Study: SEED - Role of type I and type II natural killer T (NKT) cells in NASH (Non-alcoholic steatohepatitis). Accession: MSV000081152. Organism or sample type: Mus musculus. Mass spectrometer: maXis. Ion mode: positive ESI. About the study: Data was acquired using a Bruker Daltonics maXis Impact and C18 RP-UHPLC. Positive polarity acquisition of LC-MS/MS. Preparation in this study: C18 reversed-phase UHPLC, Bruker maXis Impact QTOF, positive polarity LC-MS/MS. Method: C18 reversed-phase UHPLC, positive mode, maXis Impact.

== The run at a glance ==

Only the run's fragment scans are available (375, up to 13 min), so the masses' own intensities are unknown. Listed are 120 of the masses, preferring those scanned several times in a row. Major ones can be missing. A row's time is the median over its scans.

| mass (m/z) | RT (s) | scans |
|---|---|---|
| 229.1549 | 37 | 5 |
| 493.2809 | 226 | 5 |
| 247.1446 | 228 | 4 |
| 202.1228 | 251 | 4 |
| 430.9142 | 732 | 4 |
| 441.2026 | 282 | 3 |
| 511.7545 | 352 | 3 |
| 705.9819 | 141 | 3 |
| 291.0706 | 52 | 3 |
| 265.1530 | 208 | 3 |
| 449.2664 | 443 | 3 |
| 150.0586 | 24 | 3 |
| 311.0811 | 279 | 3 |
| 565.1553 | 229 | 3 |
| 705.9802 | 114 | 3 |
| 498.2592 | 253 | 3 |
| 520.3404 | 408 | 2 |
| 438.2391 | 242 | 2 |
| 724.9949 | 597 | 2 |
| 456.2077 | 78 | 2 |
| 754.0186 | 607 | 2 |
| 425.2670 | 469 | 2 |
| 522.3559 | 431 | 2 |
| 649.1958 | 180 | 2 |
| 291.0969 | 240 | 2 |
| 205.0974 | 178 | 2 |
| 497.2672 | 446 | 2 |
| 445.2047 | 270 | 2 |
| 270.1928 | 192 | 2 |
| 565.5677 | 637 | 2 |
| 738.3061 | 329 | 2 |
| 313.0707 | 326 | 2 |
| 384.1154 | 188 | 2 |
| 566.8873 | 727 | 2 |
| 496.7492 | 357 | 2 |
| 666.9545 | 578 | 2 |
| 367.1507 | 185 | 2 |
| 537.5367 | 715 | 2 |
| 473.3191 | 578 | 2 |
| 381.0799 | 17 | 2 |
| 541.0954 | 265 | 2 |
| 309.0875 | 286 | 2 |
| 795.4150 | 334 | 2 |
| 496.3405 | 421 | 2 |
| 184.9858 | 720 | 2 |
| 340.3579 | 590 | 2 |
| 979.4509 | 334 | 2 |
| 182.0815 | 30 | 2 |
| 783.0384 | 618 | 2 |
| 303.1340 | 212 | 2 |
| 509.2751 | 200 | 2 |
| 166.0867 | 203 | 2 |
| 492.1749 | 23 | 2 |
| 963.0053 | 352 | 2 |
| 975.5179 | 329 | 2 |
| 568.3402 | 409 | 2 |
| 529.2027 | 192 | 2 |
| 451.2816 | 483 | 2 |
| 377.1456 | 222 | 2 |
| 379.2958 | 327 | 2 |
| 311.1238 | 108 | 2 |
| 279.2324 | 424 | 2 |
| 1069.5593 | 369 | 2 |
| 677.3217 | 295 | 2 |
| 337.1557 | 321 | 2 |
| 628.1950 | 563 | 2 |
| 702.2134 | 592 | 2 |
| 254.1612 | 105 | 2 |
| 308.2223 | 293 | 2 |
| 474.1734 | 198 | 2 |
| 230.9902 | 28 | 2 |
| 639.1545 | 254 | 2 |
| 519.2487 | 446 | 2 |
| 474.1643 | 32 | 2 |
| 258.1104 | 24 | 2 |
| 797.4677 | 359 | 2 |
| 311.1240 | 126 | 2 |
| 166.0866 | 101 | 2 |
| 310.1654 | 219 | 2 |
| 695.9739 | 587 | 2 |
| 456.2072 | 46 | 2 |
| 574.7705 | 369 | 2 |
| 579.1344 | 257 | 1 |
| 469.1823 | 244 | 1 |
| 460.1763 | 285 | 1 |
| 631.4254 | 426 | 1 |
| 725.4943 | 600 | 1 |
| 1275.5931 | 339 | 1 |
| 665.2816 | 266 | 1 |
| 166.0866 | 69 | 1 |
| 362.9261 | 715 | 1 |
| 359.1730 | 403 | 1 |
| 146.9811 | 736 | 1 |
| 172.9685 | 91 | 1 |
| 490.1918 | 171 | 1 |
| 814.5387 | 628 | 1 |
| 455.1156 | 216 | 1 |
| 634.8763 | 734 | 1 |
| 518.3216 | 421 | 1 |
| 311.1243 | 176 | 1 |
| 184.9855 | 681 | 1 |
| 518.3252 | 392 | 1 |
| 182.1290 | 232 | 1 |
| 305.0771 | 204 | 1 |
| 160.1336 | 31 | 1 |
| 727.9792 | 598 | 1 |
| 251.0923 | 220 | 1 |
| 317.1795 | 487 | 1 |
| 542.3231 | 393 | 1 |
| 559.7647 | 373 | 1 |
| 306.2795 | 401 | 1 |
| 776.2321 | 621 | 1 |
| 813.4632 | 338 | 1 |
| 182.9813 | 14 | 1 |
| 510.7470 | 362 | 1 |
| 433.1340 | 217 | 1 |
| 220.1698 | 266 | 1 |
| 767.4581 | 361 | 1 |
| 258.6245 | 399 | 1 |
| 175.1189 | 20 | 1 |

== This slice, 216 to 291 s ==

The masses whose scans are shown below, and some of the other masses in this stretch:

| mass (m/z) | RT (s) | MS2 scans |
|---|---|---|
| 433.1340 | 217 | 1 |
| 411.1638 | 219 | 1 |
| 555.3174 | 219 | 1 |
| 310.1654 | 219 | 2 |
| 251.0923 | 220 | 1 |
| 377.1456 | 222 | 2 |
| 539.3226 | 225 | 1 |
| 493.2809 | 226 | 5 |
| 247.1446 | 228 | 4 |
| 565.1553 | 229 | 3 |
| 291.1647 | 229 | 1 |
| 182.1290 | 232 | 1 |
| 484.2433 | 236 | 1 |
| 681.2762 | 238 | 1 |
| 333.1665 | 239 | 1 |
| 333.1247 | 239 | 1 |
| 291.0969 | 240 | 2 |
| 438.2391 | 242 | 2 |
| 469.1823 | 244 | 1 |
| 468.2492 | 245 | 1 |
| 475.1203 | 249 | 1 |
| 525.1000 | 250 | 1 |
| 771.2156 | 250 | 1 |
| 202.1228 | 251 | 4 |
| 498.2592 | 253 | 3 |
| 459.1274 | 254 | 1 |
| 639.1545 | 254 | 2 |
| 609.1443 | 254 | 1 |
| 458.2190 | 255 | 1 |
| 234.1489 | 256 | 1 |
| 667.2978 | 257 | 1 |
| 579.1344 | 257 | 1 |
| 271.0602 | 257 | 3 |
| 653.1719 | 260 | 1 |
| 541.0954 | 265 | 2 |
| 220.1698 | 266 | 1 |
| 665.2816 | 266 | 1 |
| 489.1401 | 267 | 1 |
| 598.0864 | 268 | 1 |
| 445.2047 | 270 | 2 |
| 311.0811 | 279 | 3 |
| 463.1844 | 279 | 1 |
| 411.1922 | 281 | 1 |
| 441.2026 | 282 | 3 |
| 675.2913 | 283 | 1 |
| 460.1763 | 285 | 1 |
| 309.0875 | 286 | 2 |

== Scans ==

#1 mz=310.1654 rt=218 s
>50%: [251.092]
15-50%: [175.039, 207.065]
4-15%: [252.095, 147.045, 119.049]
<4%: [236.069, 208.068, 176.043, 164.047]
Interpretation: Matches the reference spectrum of Sinapine. Formula C16H24NO5, ion [M]+, structure COc1cc(C=CC(=O)OCC[N+](C)(C)C)cc(OC)c1O.

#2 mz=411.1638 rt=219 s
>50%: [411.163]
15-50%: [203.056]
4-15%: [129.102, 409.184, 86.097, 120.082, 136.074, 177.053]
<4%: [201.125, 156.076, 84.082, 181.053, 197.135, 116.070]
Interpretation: Small ions: 86.097 C5H12N+, 84.082 C5H10N+. Commonly read as 86.097 (leucine or isoleucine immonium), 84.082 (lysine or pipecolate immonium), though other structures fit. No formula scored well. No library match.

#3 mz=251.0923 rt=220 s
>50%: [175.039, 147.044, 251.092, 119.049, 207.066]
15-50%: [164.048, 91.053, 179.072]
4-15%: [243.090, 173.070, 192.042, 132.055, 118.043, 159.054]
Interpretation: Neutral losses: C5H8O4 to 119.049. Candidate ion formulas, none certain: C13H15O5+ 0.77. The first would be C13H14O5 as [M+H]+. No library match.

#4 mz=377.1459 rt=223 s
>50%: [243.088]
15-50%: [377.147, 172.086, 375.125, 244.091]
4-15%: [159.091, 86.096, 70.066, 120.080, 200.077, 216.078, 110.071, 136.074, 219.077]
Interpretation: [M+H]+ of C17H20N4O6, probably Riboflavin, Cc1cc2nc3c(=O)[nH]c(=O)nc-3n(CC(O)C(O)C(O)CO)c2cc1C. This scan alone may not settle the call.
Possible structures for C17H20N4O6 [M+H]+ (probability):
- Riboflavin, Cc1cc2nc3c(=O)[nH]c(=O)nc-3n(CC(O)C(O)C(O)CO)c2cc1C 81%
- not listed 19%

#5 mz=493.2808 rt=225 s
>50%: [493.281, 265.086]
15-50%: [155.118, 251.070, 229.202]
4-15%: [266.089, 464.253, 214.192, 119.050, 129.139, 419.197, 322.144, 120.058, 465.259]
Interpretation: [M+H]+ of C28H36N4O4; a weak lead is O=C1C2c3cc(ccc3OC2c2ccc(O)cc2)C2CC(O)=NCCCN1CCCCNCCCN2 or something close to it.
Possible structures for C28H36N4O4 [M+H]+ (probability):
- O=C1C2c3cc(ccc3OC2c2ccc(O)cc2)C2CC(O)=NCCCN1CCCCNCCCN2 35%
- O=C1CC2NCCCNCCCCN(CCCN1)C(=O)C=Cc1ccc(O)c(c1)Oc1ccc2cc1 12%
- O=C1CC2NCCCNCCCCN(CCCN1)C(=O)C1c3c(cccc32)OC1c1ccc(O)cc1 11%
- O=C1CC2NCCCCNCCCN(CCCN1)C(=O)C1c3cc2ccc3OC1c1ccc(O)cc1 6%
- not listed 36%

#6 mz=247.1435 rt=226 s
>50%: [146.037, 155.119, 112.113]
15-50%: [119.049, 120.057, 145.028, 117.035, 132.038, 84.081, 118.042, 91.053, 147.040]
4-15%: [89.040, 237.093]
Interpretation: Small ions: 155.119 C8H15N2O+, 112.113 C7H14N+, 84.081 C5H10N+. Commonly read as 84.081 (lysine or pipecolate immonium), though other structures fit. Candidate ion formulas, none certain: C14H19N2O2+ 0.16. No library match.

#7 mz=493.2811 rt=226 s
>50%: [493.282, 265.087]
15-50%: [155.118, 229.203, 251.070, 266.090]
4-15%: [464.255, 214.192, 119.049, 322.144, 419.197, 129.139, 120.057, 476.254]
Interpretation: [M+H]+ of C28H36N4O4; a weak lead is O=C1C2c3cc(ccc3OC2c2ccc(O)cc2)C2CC(O)=NCCCN1CCCCNCCCN2 or something close to it.
Possible structures for C28H36N4O4 [M+H]+ (probability):
- O=C1C2c3cc(ccc3OC2c2ccc(O)cc2)C2CC(O)=NCCCN1CCCCNCCCN2 35%
- O=C1CC2NCCCNCCCCN(CCCN1)C(=O)C=Cc1ccc(O)c(c1)Oc1ccc2cc1 12%
- O=C1CC2NCCCNCCCCN(CCCN1)C(=O)C1c3c(cccc32)OC1c1ccc(O)cc1 11%
- O=C1CC2NCCCCNCCCN(CCCN1)C(=O)C1c3cc2ccc3OC1c1ccc(O)cc1 6%
- not listed 36%

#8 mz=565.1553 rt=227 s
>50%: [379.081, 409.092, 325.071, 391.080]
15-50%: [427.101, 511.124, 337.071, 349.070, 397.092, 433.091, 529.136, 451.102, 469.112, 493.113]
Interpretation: Neutral losses: 2 H2O to 529.136, 3 H2O to 511.124. Ion formula C26H29O14+; adduct and structure open.

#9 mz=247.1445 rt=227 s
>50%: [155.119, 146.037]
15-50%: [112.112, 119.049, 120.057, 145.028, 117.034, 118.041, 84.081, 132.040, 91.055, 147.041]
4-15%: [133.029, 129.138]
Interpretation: Small ions: 155.119 C8H15N2O+, 112.112 C7H14N+, 91.055 C7H7+, 84.081 C5H10N+. Commonly read as 91.055 (benzyl or tropylium), 84.081 (lysine or pipecolate immonium), though other structures fit. Candidate ion formulas, none certain: C14H19N2O2+ 0.77. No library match.

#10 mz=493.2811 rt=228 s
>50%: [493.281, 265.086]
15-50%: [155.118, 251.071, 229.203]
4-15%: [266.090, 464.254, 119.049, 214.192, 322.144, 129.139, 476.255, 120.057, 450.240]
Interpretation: [M+H]+ of C28H36N4O4; a weak lead is O=C1C2c3cc(ccc3OC2c2ccc(O)cc2)C2CC(O)=NCCCN1CCCCNCCCN2 or something close to it.
Possible structures for C28H36N4O4 [M+H]+ (probability):
- O=C1C2c3cc(ccc3OC2c2ccc(O)cc2)C2CC(O)=NCCCN1CCCCNCCCN2 35%
- O=C1CC2NCCCNCCCCN(CCCN1)C(=O)C=Cc1ccc(O)c(c1)Oc1ccc2cc1 12%
- O=C1CC2NCCCNCCCCN(CCCN1)C(=O)C1c3c(cccc32)OC1c1ccc(O)cc1 11%
- O=C1CC2NCCCCNCCCN(CCCN1)C(=O)C1c3cc2ccc3OC1c1ccc(O)cc1 6%
- not listed 36%

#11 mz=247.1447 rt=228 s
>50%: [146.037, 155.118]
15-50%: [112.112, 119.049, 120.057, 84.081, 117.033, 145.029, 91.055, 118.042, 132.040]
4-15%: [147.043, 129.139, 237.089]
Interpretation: Small ions: 155.118 C8H15N2O+, 112.112 C7H14N+, 84.081 C5H10N+. Commonly read as 84.081 (lysine or pipecolate immonium), though other structures fit. Candidate ion formulas, none certain: C14H19N2O2+ 0.52. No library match.

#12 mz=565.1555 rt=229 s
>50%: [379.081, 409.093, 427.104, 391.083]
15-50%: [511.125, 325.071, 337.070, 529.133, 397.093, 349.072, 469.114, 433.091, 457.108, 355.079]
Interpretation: Neutral losses: 2 H2O to 529.133, 3 H2O to 511.125. Ion formula C26H29O14+; adduct and structure open.

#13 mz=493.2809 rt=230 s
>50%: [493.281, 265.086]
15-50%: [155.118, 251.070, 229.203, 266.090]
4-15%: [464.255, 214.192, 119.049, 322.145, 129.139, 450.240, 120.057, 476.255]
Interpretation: [M+H]+ of C28H36N4O4; a weak lead is O=C1C2c3cc(ccc3OC2c2ccc(O)cc2)C2CC(O)=NCCCN1CCCCNCCCN2 or something close to it.
Possible structures for C28H36N4O4 [M+H]+ (probability):
- O=C1C2c3cc(ccc3OC2c2ccc(O)cc2)C2CC(O)=NCCCN1CCCCNCCCN2 35%
- O=C1CC2NCCCNCCCCN(CCCN1)C(=O)C=Cc1ccc(O)c(c1)Oc1ccc2cc1 12%
- O=C1CC2NCCCNCCCCN(CCCN1)C(=O)C1c3c(cccc32)OC1c1ccc(O)cc1 11%
- O=C1CC2NCCCCNCCCN(CCCN1)C(=O)C1c3cc2ccc3OC1c1ccc(O)cc1 6%
- not listed 36%

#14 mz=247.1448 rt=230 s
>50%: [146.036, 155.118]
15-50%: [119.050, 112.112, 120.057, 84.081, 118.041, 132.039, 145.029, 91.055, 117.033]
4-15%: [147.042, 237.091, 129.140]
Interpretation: Small ions: 155.118 C8H15N2O+, 112.112 C7H14N+, 91.055 C7H7+, 84.081 C5H10N+. Commonly read as 91.055 (benzyl or tropylium), 84.081 (lysine or pipecolate immonium), though other structures fit. Candidate ion formulas, none certain: C14H19N2O2+ 0.42. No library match.

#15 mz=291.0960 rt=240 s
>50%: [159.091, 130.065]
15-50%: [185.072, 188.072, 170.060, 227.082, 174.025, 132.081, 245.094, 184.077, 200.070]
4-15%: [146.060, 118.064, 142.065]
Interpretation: Small ions: 142.065 C10H8N+, 132.081 C9H10N+, 130.065 C9H8N+. Commonly read as 130.065 (indole methylene), though other structures fit. No formula scored well. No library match.

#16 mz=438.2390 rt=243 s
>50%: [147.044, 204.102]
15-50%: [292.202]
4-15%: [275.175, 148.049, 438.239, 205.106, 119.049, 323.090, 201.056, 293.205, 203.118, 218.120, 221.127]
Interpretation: Tentative: Dicoumaroyl Spermidine (C25H31N3O4, [M+H]+), O=C(C=Cc1ccc(O)cc1)NCCCCNCCCNC(=O)C=Cc1ccc(O)cc1, or a close isomer.

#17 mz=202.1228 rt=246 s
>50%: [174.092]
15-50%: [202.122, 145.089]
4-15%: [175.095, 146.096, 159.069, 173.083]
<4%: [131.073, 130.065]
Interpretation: Neutral losses: C2H4 to 174.092. Tentatively 6-ethoxy-2,4-dimethylquinoline, CCOc1ccc2nc(C)cc(C)c2c1 (C13H15NO, [M+H]+). Likely class: Quinolines and derivatives.
Possible structures for C13H15NO [M+H]+ (probability):
- 6-ethoxy-2,4-dimethylquinoline, CCOc1ccc2nc(C)cc(C)c2c1 68%
- not listed 32%

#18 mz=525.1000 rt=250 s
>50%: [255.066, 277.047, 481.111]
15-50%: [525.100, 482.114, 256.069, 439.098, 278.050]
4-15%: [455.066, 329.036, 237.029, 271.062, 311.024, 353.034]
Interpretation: Neutral losses: CO2 to 481.111. [M+Na]+ of C24H22O12; probably Malonyldaidzin, O=C(O)CC(=O)OCC1OC(Oc2ccc3c(=O)c(-c4ccc(O)cc4)coc3c2)C(O)C(O)C1O or a near isomer.
Possible structures for C24H22O12 [M+Na]+ (probability):
- Malonyldaidzin, O=C(O)CC(=O)OCC1OC(Oc2ccc3c(=O)c(-c4ccc(O)cc4)coc3c2)C(O)C(O)C1O 42%
- O=C(O)CC(=O)OCC1OC(Oc2cc(O)c3c(=O)c(-c4ccccc4)coc3c2)C(O)C(O)C1O 7%
- not listed 51%

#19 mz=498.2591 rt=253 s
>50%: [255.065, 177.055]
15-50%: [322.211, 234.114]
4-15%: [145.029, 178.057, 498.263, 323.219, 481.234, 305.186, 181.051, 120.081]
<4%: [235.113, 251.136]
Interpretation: Likely formula C27H35N3O6 ([M+H]+, ion C27H36N3O6+).
Possible structures for C27H35N3O6 [M+H]+ (probability):
- Di-feruloyl-spermidine, COc1cc(C=CC(=O)NCCCCNCCCNC(=O)C=Cc2ccc(O)c(OC)c2)ccc1O 18%
- COc1cc(C=CC(=O)NCCCN(CCCCN)C(=O)C=Cc2ccc(O)c(OC)c2)ccc1O 12%
- COc1cc(C=CC(=O)NCCCCN(CCCN)C(=O)C=Cc2ccc(O)c(OC)c2)ccc1O 5%
- not listed 65%

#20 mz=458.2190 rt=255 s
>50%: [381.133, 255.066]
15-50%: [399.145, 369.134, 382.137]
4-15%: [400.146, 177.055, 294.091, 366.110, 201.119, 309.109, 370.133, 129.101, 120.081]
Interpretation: Neutral losses: C3H9N to 399.145. Small ions: 120.081 C8H10N+. Candidate ion formulas, none certain: C25H32NO7+ 0.15. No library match.

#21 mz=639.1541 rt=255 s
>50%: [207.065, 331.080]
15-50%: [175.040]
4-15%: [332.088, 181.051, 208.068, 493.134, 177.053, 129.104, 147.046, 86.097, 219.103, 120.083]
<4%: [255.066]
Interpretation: Likely formula C28H30O17 ([M+H]+, ion C28H31O17+). This scan alone may not settle the call.

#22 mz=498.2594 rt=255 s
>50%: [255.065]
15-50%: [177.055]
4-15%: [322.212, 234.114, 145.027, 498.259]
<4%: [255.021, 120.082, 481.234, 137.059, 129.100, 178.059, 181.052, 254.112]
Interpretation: Likely formula C27H35N3O6 ([M+H]+, ion C27H36N3O6+).
Possible structures for C27H35N3O6 [M+H]+ (probability):
- Di-feruloyl-spermidine, COc1cc(C=CC(=O)NCCCCNCCCNC(=O)C=Cc2ccc(O)c(OC)c2)ccc1O 18%
- COc1cc(C=CC(=O)NCCCN(CCCCN)C(=O)C=Cc2ccc(O)c(OC)c2)ccc1O 12%
- COc1cc(C=CC(=O)NCCCCN(CCCN)C(=O)C=Cc2ccc(O)c(OC)c2)ccc1O 5%
- not listed 65%

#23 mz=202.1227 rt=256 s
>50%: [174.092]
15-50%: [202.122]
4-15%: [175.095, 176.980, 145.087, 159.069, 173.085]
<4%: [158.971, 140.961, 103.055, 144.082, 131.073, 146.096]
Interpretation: Neutral losses: C2H4 to 174.092. Tentatively 6-ethoxy-2,4-dimethylquinoline, CCOc1ccc2nc(C)cc(C)c2c1 (C13H15NO, [M+H]+).
Possible structures for C13H15NO [M+H]+ (probability):
- 6-ethoxy-2,4-dimethylquinoline, CCOc1ccc2nc(C)cc(C)c2c1 67%
- not listed 33%

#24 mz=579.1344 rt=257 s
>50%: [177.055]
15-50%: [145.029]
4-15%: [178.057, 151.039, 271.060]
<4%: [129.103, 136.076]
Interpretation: Best ion formula, uncertain: C26H27O15+.

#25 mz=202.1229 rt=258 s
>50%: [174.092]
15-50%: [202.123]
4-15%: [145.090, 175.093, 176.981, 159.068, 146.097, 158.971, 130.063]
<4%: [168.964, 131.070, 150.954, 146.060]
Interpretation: Neutral losses: C2H4 to 174.092. Tentatively 6-ethoxy-2,4-dimethylquinoline, CCOc1ccc2nc(C)cc(C)c2c1 (C13H15NO, [M+H]+).
Possible structures for C13H15NO [M+H]+ (probability):
- 6-ethoxy-2,4-dimethylquinoline, CCOc1ccc2nc(C)cc(C)c2c1 67%
- not listed 33%

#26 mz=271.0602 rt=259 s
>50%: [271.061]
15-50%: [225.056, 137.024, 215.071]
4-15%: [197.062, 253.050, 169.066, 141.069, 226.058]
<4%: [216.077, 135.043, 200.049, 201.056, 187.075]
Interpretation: Neutral losses: H2O to 253.050. Ion formula C15H11O5+; adduct and structure open.

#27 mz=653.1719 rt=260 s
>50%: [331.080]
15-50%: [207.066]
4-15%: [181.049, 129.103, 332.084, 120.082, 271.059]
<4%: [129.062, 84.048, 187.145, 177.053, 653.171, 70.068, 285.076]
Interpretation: Ion formula C29H33O17+; adduct and structure open.

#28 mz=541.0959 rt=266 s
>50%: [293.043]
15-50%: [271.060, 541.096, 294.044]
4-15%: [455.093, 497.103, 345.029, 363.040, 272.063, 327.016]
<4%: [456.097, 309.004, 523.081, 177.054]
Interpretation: [M+Na]+ of C24H22O13; probably Malonylgenistin, O=C(O)CC(=O)OCC1OC(Oc2cc(O)c3c(=O)c(-c4ccc(O)cc4)coc3c2)C(O)C(O)C1O or a near isomer.
Possible structures for C24H22O13 [M+Na]+ (probability):
- Malonylgenistin, O=C(O)CC(=O)OCC1OC(Oc2cc(O)c3c(=O)c(-c4ccc(O)cc4)coc3c2)C(O)C(O)C1O 23%
- O=C(O)CC(=O)OCC1OC(Oc2cc(O)c3c(=O)cc(-c4ccc(O)cc4)oc3c2)C(O)C(O)C1O 16%
- not listed 61%

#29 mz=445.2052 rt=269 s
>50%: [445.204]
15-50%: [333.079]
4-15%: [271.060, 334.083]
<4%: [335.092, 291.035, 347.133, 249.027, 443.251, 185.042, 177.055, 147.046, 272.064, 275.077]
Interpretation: [M+Na]+ of C19H34O10; a weak lead is 1-Octen-3-yl primeveroside, C=CC(CCCCC)OC1OC(COC2OCC(O)C(O)C2O)C(O)C(O)C1O or something close to it. This scan alone may not settle the call.
Possible structures for C19H34O10 [M+Na]+ (probability):
- 1-Octen-3-yl primeveroside, C=CC(CCCCC)OC1OC(COC2OCC(O)C(O)C2O)C(O)C(O)C1O 31%
- not listed 69%

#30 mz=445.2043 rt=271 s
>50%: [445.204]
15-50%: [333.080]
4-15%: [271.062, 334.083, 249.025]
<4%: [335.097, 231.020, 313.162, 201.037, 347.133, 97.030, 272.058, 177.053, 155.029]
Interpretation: [M+Na]+ of C19H34O10; a weak lead is 1-Octen-3-yl primeveroside, C=CC(CCCCC)OC1OC(COC2OCC(O)C(O)C2O)C(O)C(O)C1O or something close to it. Likely class: Fatty Acyls.
Possible structures for C19H34O10 [M+Na]+ (probability):
- 1-Octen-3-yl primeveroside, C=CC(CCCCC)OC1OC(COC2OCC(O)C(O)C2O)C(O)C(O)C1O 33%
- not listed 67%

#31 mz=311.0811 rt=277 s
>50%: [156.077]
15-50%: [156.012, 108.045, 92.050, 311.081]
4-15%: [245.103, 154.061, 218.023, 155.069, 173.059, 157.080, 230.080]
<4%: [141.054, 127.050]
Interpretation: [M+H]+ of C12H14N4O4S, probably Sulfadimethoxine, COc1cc(NS(=O)(=O)c2ccc(N)cc2)nc(OC)n1. Likely class: Benzene and substituted derivatives.
Possible structures for C12H14N4O4S [M+H]+ (probability):
- Sulfadimethoxine, COc1cc(NS(=O)(=O)c2ccc(N)cc2)nc(OC)n1 79%
- sulphamoprine, COc1cc(OC)nc(NS(=O)(=O)c2ccc(N)cc2)n1 9%
- Sulfadoxine, COc1ncnc(NS(=O)(=O)c2ccc(N)cc2)c1OC 5%
- not listed 7%

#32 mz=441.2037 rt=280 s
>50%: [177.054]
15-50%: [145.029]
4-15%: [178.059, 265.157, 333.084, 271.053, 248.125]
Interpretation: [M+H]+ of C24H28N2O6, probably Diferuloyl putrescine, COc1cc(C=CC(=O)NCCCCNC(=O)C=Cc2ccc(O)c(OC)c2)ccc1O. Likely class: Cinnamic acids and derivatives. This scan alone may not settle the call.
Possible structures for C24H28N2O6 [M+H]+ (probability):
- Diferuloyl putrescine, COc1cc(C=CC(=O)NCCCCNC(=O)C=Cc2ccc(O)c(OC)c2)ccc1O 75%
- not listed 25%

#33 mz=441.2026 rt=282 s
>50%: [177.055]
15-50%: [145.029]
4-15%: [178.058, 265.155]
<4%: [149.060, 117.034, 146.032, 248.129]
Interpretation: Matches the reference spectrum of Diferuloyl putrescine. Formula C24H28N2O6, ion [M+H]+, structure COc1cc(C=CC(=O)NCCCCNC(=O)C=Cc2ccc(O)c(OC)c2)ccc1O.

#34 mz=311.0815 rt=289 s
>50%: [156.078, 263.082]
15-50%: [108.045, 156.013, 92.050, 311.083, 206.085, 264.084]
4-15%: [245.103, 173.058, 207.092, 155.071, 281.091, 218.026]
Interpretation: C12H14N4O4S, [M+H]+: Sulfadimethoxine or an isomer (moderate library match). COc1cc(NS(=O)(=O)c2ccc(N)cc2)nc(OC)n1 Alternative with the same formula: Sulfadoxine (COc1ncnc(NS(=O)(=O)c2ccc(N)cc2)c1OC).

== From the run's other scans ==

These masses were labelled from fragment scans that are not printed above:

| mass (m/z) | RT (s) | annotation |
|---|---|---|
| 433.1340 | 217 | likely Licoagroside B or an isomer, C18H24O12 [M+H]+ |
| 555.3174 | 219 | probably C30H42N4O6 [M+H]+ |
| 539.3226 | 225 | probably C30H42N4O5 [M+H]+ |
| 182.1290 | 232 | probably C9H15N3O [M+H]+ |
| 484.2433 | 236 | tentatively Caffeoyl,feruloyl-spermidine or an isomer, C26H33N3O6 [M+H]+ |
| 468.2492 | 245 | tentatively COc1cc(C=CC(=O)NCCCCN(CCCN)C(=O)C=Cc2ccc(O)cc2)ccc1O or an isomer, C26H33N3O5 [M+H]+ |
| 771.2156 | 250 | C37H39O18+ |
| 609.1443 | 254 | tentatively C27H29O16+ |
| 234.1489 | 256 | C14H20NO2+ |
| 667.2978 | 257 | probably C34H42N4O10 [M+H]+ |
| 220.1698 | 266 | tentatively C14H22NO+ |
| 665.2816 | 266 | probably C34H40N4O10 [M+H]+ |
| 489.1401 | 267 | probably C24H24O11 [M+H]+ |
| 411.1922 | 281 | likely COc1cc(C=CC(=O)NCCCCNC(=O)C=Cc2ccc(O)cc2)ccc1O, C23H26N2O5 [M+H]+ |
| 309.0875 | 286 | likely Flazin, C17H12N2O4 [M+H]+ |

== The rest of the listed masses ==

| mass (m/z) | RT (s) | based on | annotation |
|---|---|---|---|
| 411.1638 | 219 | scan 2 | unlabelled |
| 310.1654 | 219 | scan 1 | putatively Sinapine, C16H24NO5 [M]+ |
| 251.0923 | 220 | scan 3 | unlabelled |
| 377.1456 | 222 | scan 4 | likely Riboflavin, C17H20N4O6 [M+H]+ |
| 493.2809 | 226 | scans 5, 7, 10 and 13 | tentatively O=C1C2c3cc(ccc3OC2c2ccc(O)cc2)C2CC(O)=NCCCN1CCCCNCCCN2 or an isomer, C28H36N4O4 [M+H]+ |
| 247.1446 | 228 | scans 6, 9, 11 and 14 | unlabelled |
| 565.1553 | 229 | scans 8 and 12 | probably C26H29O14+ |
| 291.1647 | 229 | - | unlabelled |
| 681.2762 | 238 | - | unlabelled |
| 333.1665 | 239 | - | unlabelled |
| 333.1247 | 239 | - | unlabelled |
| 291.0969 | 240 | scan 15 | unlabelled |
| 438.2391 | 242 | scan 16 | tentatively Dicoumaroyl Spermidine or an isomer, C25H31N3O4 [M+H]+ |
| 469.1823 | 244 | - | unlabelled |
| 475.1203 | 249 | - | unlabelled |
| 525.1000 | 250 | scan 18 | likely Malonyldaidzin or an isomer, C24H22O12 [M+Na]+ |
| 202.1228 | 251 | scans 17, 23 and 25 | tentatively 6-ethoxy-2,4-dimethylquinoline, C13H15NO [M+H]+ |
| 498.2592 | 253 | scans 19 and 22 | probably C27H35N3O6 [M+H]+ |
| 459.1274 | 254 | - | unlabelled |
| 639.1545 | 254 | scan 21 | probably C28H30O17 [M+H]+ |
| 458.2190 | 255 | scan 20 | unlabelled |
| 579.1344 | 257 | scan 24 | tentatively C26H27O15+ |
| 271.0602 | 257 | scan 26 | C15H11O5+ |
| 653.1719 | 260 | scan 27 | probably C29H33O17+ |
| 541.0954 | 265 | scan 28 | likely Malonylgenistin or an isomer, C24H22O13 [M+Na]+ |
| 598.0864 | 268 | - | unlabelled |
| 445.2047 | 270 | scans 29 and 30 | tentatively 1-Octen-3-yl primeveroside or an isomer, C19H34O10 [M+Na]+ |
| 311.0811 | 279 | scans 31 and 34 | likely Sulfadimethoxine, C12H14N4O4S [M+H]+, often an added standard |
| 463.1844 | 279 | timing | probably [M+Na]+ of the molecule that gives 441.2026 (likely Diferuloyl putrescine) |
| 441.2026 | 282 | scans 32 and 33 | likely Diferuloyl putrescine, C24H28N2O6 [M+H]+ |
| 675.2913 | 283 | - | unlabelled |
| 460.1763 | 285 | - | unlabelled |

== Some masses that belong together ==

- At 282 s, 2 masses probably come from one molecule, likely Diferuloyl putrescine (C24H28N2O6): 441.2026 [M+H]+ and 463.1844 [M+Na]+.